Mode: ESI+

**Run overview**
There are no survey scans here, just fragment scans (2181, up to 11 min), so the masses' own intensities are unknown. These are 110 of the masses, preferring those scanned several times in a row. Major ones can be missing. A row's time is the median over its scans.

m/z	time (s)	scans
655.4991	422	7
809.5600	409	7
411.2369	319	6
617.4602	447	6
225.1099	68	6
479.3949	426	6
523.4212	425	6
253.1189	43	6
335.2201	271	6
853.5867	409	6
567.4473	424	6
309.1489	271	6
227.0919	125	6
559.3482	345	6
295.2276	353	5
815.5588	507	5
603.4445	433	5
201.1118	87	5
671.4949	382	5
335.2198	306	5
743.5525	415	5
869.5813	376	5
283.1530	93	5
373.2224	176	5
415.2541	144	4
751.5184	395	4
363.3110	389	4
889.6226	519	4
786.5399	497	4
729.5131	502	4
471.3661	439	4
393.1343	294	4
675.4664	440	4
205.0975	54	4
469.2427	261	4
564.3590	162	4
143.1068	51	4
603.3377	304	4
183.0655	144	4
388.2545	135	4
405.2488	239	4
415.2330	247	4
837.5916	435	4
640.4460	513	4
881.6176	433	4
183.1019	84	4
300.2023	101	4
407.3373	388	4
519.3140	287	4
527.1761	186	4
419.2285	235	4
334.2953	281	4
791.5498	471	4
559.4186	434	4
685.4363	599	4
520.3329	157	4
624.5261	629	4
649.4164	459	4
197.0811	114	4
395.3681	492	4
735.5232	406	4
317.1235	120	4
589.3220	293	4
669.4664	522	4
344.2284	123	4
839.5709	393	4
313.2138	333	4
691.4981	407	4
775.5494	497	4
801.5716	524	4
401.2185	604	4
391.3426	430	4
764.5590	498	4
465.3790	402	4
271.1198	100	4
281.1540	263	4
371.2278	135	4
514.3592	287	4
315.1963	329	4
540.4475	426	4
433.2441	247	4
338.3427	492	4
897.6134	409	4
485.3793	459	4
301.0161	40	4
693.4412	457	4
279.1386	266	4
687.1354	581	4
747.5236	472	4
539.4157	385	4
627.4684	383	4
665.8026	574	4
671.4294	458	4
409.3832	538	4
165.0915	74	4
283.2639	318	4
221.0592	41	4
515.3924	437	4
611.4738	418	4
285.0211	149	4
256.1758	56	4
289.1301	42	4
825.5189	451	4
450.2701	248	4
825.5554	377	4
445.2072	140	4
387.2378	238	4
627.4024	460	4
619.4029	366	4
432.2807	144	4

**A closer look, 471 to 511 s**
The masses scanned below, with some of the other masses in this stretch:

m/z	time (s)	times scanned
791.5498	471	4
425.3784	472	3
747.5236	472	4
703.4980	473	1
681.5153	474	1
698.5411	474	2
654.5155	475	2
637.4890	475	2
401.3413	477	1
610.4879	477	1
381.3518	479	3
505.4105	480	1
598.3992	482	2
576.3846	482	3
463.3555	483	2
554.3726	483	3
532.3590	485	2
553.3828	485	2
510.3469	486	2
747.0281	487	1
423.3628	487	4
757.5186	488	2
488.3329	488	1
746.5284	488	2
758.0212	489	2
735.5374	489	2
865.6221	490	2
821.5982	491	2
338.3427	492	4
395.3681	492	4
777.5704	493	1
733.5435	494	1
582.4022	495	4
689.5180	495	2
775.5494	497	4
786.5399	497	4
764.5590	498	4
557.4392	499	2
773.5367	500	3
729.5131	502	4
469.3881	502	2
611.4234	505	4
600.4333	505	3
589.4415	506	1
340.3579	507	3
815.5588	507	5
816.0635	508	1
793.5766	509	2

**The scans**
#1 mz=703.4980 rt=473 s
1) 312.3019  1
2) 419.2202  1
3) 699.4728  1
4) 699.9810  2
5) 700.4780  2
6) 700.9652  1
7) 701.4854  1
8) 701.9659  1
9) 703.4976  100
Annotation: Best ion formula, uncertain: C36H72NaO11+. A better scan would help confirm this.

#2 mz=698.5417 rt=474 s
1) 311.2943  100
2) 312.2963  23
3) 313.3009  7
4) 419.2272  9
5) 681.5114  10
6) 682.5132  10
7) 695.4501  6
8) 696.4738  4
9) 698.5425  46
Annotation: Best ion formula, uncertain: C36H76NO11+. Another ion of the same compound would help confirm this. (p = 0.80).
Assigned peaks:
  698.5425: C36H76NO11+ (precursor)
  681.5114: C36H73O11+ loss of NH3
  311.2943: C20H39O2+

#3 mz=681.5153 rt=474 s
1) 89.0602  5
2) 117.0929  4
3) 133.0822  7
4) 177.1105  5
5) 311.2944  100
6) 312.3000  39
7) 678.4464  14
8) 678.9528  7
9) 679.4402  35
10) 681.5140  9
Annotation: C36H73O11+; most likely C36H72O11 as [M+H]+. No structure assigned. A better scan would help confirm this. (p = 0.77).
Assigned peaks:
  681.5140: C36H73O11+ (precursor)
  311.2944: C20H39O2+
  89.0602: C4H9O2+
Chance of each structure for C36H72O11 [M+H]+:
  0.28 CCCCCCCCCCCCCCCCCC(=O)OCCOCCOCCOCCOCCOCCOCCOCCOCCO
  0.72 something else

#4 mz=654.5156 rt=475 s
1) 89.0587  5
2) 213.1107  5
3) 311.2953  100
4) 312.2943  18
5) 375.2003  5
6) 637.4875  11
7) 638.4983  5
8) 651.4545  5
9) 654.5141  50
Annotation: Best ion formula, uncertain: C34H72NO10+. Another ion of the same compound would help confirm this. (p = 0.68).
Assigned peaks:
  654.5141: C34H72NO10+ (precursor)
  637.4875: C34H69O10+ loss of NH3
  311.2953: C20H39O2+

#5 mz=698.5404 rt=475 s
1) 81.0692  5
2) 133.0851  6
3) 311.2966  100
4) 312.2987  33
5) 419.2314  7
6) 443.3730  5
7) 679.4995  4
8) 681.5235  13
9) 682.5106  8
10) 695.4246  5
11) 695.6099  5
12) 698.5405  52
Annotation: Comes out with scan 3, and the two masses fit one molecule, C36H72O11, as [M+H]+ there and [M+NH4]+ here. That would make the ion C36H76NO11+.

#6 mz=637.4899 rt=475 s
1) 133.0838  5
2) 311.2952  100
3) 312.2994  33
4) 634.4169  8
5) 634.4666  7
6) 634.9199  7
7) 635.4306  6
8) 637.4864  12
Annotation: C34H69O10+; most likely C34H68O10 as [M+H]+. No structure assigned. (p = 0.83). Likely class: Fatty Acyls.
Assigned peaks:
  637.4864: C34H69O10+ (precursor)
  311.2952: C20H39O2+
Chance of each structure for C34H68O10 [M+H]+:
  0.51 CCCCCCCCCCCCCCCCCC(=O)OCCOCCOCCOCCOCCOCCOCCOCCO
  0.49 something else

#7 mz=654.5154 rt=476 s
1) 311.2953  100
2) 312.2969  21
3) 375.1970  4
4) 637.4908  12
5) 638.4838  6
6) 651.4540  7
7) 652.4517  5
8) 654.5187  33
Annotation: Elutes with scan 6, and the two masses fit one molecule, C34H68O10, as [M+H]+ there and [M+NH4]+ here. So this ion is probably C34H72NO10+.
Assigned peaks:
  654.5187: C34H72NO10+ (precursor)
  638.4838: C33H68NO10+ loss of CH4
  637.4908: C34H69O10+ loss of NH3
  311.2953: C20H39O2+

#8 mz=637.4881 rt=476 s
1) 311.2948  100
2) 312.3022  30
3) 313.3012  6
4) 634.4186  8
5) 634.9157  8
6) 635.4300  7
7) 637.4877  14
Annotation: C34H69O10+; most likely C34H68O10 as [M+H]+. No structure assigned. (p = 0.83). Likely class: Fatty Acyls.
Assigned peaks:
  637.4877: C34H69O10+ (precursor)
  311.2948: C20H39O2+
Chance of each structure for C34H68O10 [M+H]+:
  0.51 CCCCCCCCCCCCCCCCCC(=O)OCCOCCOCCOCCOCCOCCOCCOCCO
  0.49 something else

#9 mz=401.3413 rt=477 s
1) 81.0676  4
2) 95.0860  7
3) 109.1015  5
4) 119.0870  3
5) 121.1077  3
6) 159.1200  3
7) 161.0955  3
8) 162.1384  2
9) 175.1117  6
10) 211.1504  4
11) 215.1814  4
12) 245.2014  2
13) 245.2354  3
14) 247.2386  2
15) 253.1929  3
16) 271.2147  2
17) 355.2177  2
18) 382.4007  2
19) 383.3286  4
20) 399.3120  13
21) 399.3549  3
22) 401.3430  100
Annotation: Best ion formula, uncertain: C27H45O2+.

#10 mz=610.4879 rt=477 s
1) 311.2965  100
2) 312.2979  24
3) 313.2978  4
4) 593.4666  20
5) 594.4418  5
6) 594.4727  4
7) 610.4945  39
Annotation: Best ion formula, uncertain: C32H68NO9+. Another ion of the same compound would help confirm this.

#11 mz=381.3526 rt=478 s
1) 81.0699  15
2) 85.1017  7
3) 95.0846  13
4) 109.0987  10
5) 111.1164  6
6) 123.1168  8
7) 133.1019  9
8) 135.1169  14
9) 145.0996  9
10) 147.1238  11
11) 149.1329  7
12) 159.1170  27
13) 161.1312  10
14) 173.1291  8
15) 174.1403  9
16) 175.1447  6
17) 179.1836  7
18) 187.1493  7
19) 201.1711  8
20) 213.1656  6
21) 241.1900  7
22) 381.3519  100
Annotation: Best ion formula, uncertain: C28H45+.

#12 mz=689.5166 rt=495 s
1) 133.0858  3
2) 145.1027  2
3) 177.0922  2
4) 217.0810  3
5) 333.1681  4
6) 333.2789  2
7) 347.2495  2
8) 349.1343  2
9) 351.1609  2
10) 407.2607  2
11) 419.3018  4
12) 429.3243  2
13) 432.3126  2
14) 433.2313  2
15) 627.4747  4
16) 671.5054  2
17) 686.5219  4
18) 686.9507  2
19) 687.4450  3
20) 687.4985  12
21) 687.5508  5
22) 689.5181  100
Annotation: Best ion formula, uncertain: C36H74NaO10+. Another ion of the same compound would help confirm this.

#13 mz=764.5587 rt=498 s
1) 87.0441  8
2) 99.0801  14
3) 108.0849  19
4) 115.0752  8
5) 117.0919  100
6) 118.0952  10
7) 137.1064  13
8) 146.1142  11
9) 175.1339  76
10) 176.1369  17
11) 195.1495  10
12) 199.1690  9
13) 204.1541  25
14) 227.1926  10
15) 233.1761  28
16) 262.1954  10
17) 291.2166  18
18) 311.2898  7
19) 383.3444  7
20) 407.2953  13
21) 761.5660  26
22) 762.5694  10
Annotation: Best ion formula, uncertain: C44H79NO7P+. A better scan would help confirm this.

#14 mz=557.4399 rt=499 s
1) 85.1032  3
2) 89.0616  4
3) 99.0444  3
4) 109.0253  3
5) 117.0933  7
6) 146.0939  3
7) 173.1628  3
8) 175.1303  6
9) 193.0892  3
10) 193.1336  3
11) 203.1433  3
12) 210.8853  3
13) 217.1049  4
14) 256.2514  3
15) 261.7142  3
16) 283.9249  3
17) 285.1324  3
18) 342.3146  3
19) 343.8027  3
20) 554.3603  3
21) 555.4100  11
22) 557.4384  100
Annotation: Best ion formula, uncertain: C30H62NaO7+. Another ion of the same compound would help confirm this.

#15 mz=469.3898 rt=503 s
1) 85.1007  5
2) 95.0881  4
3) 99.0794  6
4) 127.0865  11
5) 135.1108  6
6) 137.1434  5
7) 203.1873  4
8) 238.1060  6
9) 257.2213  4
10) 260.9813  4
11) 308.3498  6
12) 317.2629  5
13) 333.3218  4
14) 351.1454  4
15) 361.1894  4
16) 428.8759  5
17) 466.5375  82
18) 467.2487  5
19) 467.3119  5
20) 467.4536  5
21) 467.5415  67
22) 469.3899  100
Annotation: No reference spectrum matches. No formula scored well. By mass alone: 127.0865 C6H11N2O+, 85.1007 C6H13+.

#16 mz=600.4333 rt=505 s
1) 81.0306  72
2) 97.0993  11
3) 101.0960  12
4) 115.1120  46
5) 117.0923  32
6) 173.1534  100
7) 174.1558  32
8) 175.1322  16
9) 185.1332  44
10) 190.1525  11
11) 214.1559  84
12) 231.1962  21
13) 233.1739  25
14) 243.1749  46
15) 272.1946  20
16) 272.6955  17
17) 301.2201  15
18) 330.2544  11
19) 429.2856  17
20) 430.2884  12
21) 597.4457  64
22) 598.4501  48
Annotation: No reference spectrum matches. No formula scored well. By mass alone: 173.1534 C10H21O2+, 115.1120 C7H15O+, 101.0960 C6H13O+.

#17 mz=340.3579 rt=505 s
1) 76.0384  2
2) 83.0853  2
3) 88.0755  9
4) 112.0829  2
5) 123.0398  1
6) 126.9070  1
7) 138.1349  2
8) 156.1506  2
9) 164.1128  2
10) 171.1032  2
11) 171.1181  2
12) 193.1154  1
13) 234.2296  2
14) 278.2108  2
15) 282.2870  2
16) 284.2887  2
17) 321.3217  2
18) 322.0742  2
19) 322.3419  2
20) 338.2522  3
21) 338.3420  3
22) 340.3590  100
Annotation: Best ion formula, uncertain: C22H46NO+.

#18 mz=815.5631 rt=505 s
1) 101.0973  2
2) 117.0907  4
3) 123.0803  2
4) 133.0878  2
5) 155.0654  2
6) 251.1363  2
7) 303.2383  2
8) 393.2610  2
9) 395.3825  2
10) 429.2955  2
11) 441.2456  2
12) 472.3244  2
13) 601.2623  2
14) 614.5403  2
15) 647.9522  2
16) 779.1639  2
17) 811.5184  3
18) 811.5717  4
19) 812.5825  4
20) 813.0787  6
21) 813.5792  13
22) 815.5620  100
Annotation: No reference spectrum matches. No formula scored well. By mass alone: 123.0803 C8H11O+, 117.0907 C6H13O2+.

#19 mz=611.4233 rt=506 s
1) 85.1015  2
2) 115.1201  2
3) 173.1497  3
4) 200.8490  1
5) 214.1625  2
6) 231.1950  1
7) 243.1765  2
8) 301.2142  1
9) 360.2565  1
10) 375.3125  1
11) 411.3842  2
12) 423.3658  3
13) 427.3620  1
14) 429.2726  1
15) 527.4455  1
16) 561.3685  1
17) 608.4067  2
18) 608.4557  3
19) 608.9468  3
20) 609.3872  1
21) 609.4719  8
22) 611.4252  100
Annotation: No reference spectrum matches. No formula scored well. By mass alone: 85.1015 C6H13+.

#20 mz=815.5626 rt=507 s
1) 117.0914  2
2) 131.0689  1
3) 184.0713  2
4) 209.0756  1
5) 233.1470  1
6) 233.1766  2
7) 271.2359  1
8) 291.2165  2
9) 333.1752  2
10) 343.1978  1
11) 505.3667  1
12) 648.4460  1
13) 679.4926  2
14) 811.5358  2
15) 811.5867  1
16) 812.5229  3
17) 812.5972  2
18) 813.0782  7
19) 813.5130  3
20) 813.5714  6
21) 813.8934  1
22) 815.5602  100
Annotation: Best ion formula, uncertain: C42H82NNaO10P+. What was isolated is the M+1 isotope of that ion.

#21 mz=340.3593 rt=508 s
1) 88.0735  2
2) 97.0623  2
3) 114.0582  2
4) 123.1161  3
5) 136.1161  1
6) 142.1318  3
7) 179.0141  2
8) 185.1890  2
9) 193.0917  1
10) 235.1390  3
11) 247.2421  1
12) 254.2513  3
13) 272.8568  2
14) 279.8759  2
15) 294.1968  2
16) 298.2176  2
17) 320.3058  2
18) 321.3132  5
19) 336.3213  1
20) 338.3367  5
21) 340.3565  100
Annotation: Best ion formula, uncertain: C22H46NO+. A better scan would help confirm this.

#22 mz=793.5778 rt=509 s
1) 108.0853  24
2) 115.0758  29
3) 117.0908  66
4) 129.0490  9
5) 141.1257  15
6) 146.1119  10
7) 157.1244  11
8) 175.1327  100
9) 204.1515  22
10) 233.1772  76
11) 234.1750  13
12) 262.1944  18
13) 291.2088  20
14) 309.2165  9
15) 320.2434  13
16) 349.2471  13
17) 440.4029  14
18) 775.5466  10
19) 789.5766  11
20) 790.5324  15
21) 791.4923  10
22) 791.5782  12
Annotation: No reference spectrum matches. No formula scored well. By mass alone: 117.0908 C6H13O2+, 115.0758 C6H11O2+.

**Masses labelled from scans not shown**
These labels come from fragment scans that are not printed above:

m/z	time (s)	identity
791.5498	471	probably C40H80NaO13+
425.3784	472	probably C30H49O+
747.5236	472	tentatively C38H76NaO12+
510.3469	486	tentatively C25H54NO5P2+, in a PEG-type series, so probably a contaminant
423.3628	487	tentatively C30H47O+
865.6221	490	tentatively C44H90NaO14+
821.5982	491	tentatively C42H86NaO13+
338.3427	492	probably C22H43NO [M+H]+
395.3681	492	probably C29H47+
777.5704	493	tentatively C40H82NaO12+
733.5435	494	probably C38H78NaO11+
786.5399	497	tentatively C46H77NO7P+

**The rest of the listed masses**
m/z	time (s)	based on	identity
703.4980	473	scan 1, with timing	probably [M+Na]+ of the molecule that gives 681.5153 (C36H72O11)
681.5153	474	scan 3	probably C36H72O11 [M+H]+
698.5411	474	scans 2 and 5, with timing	probably [M+NH4]+ of the molecule that gives 681.5153 (C36H72O11)
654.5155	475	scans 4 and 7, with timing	probably [M+NH4]+ of the molecule that gives 637.4890 (C34H68O10)
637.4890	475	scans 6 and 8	probably C34H68O10 [M+H]+
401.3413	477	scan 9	tentatively C27H45O2+
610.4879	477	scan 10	tentatively C32H68NO9+
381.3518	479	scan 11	tentatively C28H45+
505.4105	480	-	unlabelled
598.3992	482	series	likely a PEG-type polymer or detergent, one of a series 44.026 Da apart in neutral mass
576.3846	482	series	likely a PEG-type polymer or detergent, one of a series 44.026 Da apart in neutral mass
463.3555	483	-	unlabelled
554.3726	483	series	likely a PEG-type polymer or detergent, one of a series 44.026 Da apart in neutral mass
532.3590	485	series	likely a PEG-type polymer or detergent, one of a series 44.026 Da apart in neutral mass
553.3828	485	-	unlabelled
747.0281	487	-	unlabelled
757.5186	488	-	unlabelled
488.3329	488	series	likely a PEG-type polymer or detergent, one of a series 44.026 Da apart in neutral mass
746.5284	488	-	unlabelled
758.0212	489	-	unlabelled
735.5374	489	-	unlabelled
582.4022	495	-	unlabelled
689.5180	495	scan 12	tentatively C36H74NaO10+
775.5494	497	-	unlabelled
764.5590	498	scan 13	tentatively C44H79NO7P+
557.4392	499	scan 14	tentatively C30H62NaO7+
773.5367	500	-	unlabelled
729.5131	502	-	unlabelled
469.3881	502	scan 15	unlabelled
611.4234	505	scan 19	unlabelled
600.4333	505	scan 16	unlabelled
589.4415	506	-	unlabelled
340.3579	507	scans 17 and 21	tentatively C22H46NO+
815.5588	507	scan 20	perhaps an isotope peak of C42H82NNaO10P+
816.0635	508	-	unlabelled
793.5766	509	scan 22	unlabelled

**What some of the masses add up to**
- At 474 s, 3 masses probably come from one molecule, C36H72O11: 681.5153 [M+H]+, 703.4980 [M+Na]+ and 698.5411 [M+NH4]+.
- At 475 s, 2 masses probably come from one molecule, C34H68O10: 637.4890 [M+H]+ and 654.5155 [M+NH4]+.